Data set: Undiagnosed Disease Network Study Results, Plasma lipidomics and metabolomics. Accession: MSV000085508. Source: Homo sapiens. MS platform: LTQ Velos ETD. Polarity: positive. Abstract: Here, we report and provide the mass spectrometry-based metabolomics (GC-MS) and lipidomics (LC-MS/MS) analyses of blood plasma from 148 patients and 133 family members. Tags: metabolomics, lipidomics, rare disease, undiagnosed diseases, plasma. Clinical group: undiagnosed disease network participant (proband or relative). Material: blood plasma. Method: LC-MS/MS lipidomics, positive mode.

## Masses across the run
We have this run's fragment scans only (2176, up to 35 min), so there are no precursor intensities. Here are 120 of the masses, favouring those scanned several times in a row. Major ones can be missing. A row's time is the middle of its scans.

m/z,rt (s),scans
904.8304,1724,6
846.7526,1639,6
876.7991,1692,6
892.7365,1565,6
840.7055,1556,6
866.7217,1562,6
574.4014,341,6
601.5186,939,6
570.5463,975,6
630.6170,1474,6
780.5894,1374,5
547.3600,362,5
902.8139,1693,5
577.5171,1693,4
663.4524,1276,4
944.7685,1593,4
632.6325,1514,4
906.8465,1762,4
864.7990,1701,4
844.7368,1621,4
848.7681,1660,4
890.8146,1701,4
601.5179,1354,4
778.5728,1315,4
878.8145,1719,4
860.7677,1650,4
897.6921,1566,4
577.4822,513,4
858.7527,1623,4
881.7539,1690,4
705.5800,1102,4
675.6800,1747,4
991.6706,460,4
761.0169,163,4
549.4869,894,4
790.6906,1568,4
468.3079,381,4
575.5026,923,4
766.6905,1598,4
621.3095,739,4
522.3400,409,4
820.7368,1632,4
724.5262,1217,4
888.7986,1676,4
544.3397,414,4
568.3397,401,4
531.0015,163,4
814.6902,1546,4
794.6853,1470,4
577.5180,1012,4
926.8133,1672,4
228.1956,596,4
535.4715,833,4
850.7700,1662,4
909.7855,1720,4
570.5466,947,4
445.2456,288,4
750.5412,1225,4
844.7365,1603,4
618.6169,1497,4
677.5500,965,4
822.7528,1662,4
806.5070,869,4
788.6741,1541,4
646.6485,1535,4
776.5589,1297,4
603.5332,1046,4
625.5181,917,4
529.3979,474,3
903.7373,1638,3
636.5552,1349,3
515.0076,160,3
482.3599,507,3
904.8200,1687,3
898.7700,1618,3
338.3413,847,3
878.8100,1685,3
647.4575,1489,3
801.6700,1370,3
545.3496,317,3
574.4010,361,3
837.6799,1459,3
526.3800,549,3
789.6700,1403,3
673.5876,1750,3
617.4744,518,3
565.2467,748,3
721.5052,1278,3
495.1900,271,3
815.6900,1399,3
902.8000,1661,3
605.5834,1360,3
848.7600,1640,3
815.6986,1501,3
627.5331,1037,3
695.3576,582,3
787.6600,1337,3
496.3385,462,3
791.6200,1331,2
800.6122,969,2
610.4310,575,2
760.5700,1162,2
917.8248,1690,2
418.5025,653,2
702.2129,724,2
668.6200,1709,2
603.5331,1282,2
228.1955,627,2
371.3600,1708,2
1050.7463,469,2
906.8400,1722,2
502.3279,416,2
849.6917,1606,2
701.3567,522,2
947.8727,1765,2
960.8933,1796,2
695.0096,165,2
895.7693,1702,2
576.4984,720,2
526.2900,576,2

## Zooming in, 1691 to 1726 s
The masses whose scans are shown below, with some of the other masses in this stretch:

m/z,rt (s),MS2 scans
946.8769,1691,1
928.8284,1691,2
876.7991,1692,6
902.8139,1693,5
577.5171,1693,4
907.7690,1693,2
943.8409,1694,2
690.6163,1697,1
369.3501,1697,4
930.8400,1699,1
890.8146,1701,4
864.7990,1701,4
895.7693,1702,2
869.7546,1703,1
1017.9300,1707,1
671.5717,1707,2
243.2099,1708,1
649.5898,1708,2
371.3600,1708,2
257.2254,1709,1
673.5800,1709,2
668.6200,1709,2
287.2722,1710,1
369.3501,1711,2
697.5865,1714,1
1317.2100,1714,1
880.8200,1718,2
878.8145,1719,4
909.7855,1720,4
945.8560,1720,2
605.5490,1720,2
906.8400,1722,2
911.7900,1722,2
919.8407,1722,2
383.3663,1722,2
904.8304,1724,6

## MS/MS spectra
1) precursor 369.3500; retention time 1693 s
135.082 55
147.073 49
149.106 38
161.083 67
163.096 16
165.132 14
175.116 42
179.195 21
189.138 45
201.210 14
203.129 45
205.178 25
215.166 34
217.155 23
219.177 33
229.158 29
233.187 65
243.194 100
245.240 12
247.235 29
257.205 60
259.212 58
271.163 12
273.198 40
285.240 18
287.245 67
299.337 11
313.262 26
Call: Ion formula probably C27H45+. A better scan would help confirm this. Some main peaks are unassigned, so the spectrum may be mixed.

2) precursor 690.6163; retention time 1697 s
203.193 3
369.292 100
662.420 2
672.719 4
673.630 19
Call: Ion formula probably C47H80NO2+. A better scan would help confirm this. Some main peaks are unassigned, so the spectrum may be mixed.

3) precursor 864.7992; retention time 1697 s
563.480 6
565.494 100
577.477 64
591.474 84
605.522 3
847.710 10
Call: The ion is C54H106NO6+. A better scan would help confirm this. Some main peaks are unassigned, so the spectrum may be mixed.

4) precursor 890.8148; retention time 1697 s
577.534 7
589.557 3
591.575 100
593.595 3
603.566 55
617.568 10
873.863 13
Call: Ion formula probably C56H108NO6+. A better scan would help confirm this.

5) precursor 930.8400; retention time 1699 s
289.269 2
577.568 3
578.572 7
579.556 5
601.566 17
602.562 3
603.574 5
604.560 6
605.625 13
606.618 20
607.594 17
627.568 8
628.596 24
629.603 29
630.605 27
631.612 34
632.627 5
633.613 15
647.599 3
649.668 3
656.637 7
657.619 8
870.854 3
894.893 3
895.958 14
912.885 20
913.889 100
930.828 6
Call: Ion formula probably C59H110NO6+. The selected precursor is its M+2 isotope peak.

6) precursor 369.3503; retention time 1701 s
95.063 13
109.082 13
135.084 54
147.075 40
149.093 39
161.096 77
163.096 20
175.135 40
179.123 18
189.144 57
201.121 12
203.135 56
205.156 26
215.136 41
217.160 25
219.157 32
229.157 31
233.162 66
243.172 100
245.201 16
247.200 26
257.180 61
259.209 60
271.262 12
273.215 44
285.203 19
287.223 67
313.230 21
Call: The ion is C27H45+. A better scan would help confirm this. Some main peaks are unassigned, so the spectrum may be mixed.

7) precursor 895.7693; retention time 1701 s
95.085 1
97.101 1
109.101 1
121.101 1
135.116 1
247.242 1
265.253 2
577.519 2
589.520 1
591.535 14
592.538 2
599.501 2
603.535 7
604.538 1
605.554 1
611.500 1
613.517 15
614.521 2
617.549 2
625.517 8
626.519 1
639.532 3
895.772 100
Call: Ion C56H104NaO6+, likely [M+Na]+ of C56H104O6; structure open.
Annotated peaks: 95.085 C7H11+; 97.101 C7H13+; 109.101 C8H13+; 121.101 C9H13+; 135.116 C10H15+; 265.253 C18H33O+; 577.519 C37H69O4+; 589.520 C38H69O4+; 591.535 C38H71O4+; 603.535 C39H71O4+; 611.500 C38H68NaO4+; 625.517 C39H70NaO4+; 639.532 C40H72NaO4+; 895.772 C56H104NaO6+ (precursor)

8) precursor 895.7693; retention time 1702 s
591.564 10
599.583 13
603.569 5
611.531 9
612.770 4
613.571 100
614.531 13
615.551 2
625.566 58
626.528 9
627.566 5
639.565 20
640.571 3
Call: The ion is C56H104NaO6+. A better scan would help confirm this.

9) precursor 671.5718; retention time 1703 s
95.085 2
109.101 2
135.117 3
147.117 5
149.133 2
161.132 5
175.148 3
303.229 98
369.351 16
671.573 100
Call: Level 3: C45H76O2 | [M+Na]+ | CE 18:2 or isomer. The chain is known only by its carbons and double bonds.
Annotated peaks: 161.132 C12H17+; 303.229 C18H32NaO2+; 369.351 C27H45+; 671.573 C45H76NaO2+ (precursor)

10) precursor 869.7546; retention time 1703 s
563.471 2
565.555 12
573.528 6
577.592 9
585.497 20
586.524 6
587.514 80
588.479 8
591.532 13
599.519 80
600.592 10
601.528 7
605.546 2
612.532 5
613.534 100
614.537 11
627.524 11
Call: The ion is C54H102NaO6+. A better scan would help confirm this.

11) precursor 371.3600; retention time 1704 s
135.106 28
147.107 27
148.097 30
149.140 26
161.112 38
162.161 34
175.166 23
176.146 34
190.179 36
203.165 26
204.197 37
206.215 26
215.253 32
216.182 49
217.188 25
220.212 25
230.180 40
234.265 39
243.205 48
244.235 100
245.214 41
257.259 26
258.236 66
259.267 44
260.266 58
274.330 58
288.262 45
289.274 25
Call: By mass alone: 162.161 C7H20N3O+, 149.140 C5H17N4O+, 148.097 C6H14NO3+.

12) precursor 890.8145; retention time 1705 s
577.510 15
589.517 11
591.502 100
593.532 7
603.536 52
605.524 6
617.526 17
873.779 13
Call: Appears at about the same time as scan 7, and together they fit one molecule, C56H104O6, as [M+Na]+ there and [M+NH4]+ here. The ion is then C56H108NO6+.

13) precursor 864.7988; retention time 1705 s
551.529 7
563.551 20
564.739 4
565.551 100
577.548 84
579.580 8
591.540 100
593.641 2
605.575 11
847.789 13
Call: The ion is C54H106NO6+. A better scan would help confirm this.

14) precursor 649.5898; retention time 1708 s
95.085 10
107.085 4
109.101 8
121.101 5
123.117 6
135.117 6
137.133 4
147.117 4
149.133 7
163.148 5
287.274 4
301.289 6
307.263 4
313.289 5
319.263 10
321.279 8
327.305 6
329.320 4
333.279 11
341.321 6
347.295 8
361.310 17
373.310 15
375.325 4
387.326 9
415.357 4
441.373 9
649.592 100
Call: Comes out with scan 9, and the two masses fit one molecule, C45H76O2, as [M+Na]+ there and [M+H]+ here. So this ion is probably C45H77O2+.
Annotated peaks: 95.085 C7H11+; 107.085 C8H11+; 109.101 C8H13+; 121.101 C9H13+; 123.117 C9H15+; 135.117 C10H15+; 137.133 C10H17+; 147.117 C11H15+; 149.133 C11H17+; 163.148 C12H19+; 287.274 C21H35+; 301.289 C22H37+; 307.263 C20H35O2+; 313.289 C23H37+; 319.263 C21H35O2+; 321.279 C21H37O2+; 327.305 C24H39+; 329.320 C24H41+; 333.279 C22H37O2+; 341.321 C25H41+; 347.295 C23H39O2+; 361.310 C24H41O2+; 373.310 C25H41O2+; 375.325 C25H43O2+; 387.326 C26H43O2+; 415.357 C28H47O2+; 441.373 C30H49O2+; 649.592 C45H77O2+ (precursor)

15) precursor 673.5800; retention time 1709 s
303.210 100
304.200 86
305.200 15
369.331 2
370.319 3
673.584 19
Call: Ion formula probably C45H76NaO2+. The selected precursor is its M+2 isotope peak.

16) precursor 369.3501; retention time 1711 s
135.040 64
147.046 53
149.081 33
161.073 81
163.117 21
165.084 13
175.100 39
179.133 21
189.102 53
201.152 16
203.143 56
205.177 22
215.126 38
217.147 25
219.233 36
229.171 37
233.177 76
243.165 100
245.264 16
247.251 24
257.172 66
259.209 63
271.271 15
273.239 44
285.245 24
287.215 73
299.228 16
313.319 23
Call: The ion is C27H45+. A better scan would help confirm this. Some main peaks are unassigned, so the spectrum may be mixed.

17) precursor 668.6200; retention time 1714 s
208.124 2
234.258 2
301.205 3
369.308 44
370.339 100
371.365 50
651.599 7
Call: Ion formula probably C41H82NO5+. A better scan would help confirm this. Some main peaks are unassigned, so the spectrum may be mixed.

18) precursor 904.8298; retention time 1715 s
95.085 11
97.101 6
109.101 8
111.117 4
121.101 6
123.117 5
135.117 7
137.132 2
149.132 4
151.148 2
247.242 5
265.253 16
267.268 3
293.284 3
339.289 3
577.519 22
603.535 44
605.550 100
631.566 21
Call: [M+NH4]+ of TG 54:2, C57H106O6 (rule-based lipid annotation). Sum composition; the individual chains are not resolved.
Annotated peaks: 95.085 C7H11+; 97.101 C7H13+; 109.101 C8H13+; 111.117 C8H15+; 121.101 C9H13+; 123.117 C9H15+; 135.117 C10H15+; 149.132 C11H17+; 247.242 C18H31+; 265.253 C18H33O+; 577.519 C37H69O4+; 603.535 C39H71O4+; 605.550 C39H73O4+; 631.566 C41H75O4+

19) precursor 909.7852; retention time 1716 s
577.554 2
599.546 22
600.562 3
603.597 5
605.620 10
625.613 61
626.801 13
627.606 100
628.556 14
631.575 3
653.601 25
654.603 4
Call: Elutes with scan 18, and the two masses fit one molecule, C57H106O6, as [M+NH4]+ there and [M+Na]+ here. The ion is then C57H106NaO6+.
Annotated peaks: 625.613 C40H81O4+

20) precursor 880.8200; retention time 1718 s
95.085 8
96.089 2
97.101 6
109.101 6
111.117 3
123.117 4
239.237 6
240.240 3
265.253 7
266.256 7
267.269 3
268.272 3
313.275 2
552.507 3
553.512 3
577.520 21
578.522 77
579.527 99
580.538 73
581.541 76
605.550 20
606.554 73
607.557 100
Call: Ion formula probably C55H108NO6+. The selected precursor is its M+2 isotope peak.

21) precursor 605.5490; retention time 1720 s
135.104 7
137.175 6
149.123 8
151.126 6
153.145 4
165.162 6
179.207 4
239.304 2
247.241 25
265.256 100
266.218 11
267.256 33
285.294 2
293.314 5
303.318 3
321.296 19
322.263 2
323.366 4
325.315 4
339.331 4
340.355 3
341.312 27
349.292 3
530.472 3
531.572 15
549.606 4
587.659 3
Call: Ion formula probably C39H73O4+.

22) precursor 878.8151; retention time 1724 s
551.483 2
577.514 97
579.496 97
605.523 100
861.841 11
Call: Ion formula probably C55H108NO6+. A better scan would help confirm this.

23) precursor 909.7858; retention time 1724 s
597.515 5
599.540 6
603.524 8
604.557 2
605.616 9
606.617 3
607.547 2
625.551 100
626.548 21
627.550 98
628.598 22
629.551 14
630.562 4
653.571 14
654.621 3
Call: Comes out with scan 18, and together they fit one molecule, C57H106O6, as [M+NH4]+ there and [M+Na]+ here. The ion is then C57H106NaO6+.
Annotated peaks: 599.540 C40H71O3+; 625.551 C40H74NaO3+; 629.551 C41H73O4+; 653.571 C40H77O6+

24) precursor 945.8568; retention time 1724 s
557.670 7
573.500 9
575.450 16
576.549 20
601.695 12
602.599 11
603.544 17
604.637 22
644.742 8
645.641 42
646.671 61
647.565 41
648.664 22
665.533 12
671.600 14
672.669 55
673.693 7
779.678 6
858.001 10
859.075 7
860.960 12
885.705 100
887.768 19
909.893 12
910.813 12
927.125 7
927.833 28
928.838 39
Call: Ion formula probably C59H113N2O6+. This ion alone may not settle the call.

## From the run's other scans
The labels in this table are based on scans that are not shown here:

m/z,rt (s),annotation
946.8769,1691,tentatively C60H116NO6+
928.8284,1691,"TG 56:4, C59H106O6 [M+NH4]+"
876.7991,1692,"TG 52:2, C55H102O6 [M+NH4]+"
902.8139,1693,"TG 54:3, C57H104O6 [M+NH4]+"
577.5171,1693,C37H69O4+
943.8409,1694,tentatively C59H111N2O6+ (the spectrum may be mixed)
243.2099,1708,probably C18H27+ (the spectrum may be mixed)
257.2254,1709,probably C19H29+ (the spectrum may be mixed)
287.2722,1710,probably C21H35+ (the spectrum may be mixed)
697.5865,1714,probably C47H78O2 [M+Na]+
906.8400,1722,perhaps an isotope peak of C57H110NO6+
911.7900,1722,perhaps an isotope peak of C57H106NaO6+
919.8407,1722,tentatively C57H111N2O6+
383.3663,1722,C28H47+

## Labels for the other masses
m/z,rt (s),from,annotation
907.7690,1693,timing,probably [M+Na]+ of the molecule that gives 902.8139 (TG 54:3)
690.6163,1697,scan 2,tentatively C47H80NO2+ (the spectrum may be mixed)
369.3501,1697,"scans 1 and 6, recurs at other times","tentatively C27H45+ (the spectrum may be mixed) (perhaps background, or a peak's tail)"
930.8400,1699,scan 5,perhaps an isotope peak of C59H110NO6+
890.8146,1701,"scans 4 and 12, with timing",probably [M+NH4]+ of the molecule that gives 895.7693 (C56H104O6)
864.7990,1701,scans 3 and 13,probably C54H106NO6+ (the spectrum may be mixed)
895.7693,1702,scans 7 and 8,probably C56H104O6 [M+Na]+
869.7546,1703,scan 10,probably C54H102NaO6+
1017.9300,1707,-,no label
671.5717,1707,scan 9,"tentatively CE 18:2 or an isomer, C45H76O2 [M+Na]+"
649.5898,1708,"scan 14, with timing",probably [M+H]+ of the molecule that gives 671.5717 (tentatively CE 18:2 or an isomer)
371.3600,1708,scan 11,no label
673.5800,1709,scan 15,perhaps an isotope peak of C45H76NaO2+
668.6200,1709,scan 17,tentatively C41H82NO5+ (the spectrum may be mixed)
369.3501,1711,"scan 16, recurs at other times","probably C27H45+ (the spectrum may be mixed) (perhaps background, or a peak's tail)"
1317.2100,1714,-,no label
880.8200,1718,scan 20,perhaps an isotope peak of C55H108NO6+
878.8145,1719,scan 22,tentatively C55H108NO6+
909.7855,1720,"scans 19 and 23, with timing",probably [M+Na]+ of the molecule that gives 904.8304 (TG 54:2)
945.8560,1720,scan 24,tentatively C59H113N2O6+
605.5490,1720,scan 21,tentatively C39H73O4+
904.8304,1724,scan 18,"TG 54:2, C57H106O6 [M+NH4]+"

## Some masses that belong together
- At 1693 s, 2 masses probably come from one molecule, TG 54:3 (C57H104O6): 902.8139 [M+NH4]+ and 907.7690 [M+Na]+.
- At 1702 s, 2 masses probably come from one molecule, C56H104O6: 895.7693 [M+Na]+ and 890.8146 [M+NH4]+.
- At 1707 s, 2 masses probably come from one molecule, tentatively CE 18:2 or an isomer (C45H76O2): 671.5717 [M+Na]+ and 649.5898 [M+H]+.
- At 1724 s, 2 masses probably come from one molecule, TG 54:2 (C57H106O6): 904.8304 [M+NH4]+ and 909.7855 [M+Na]+.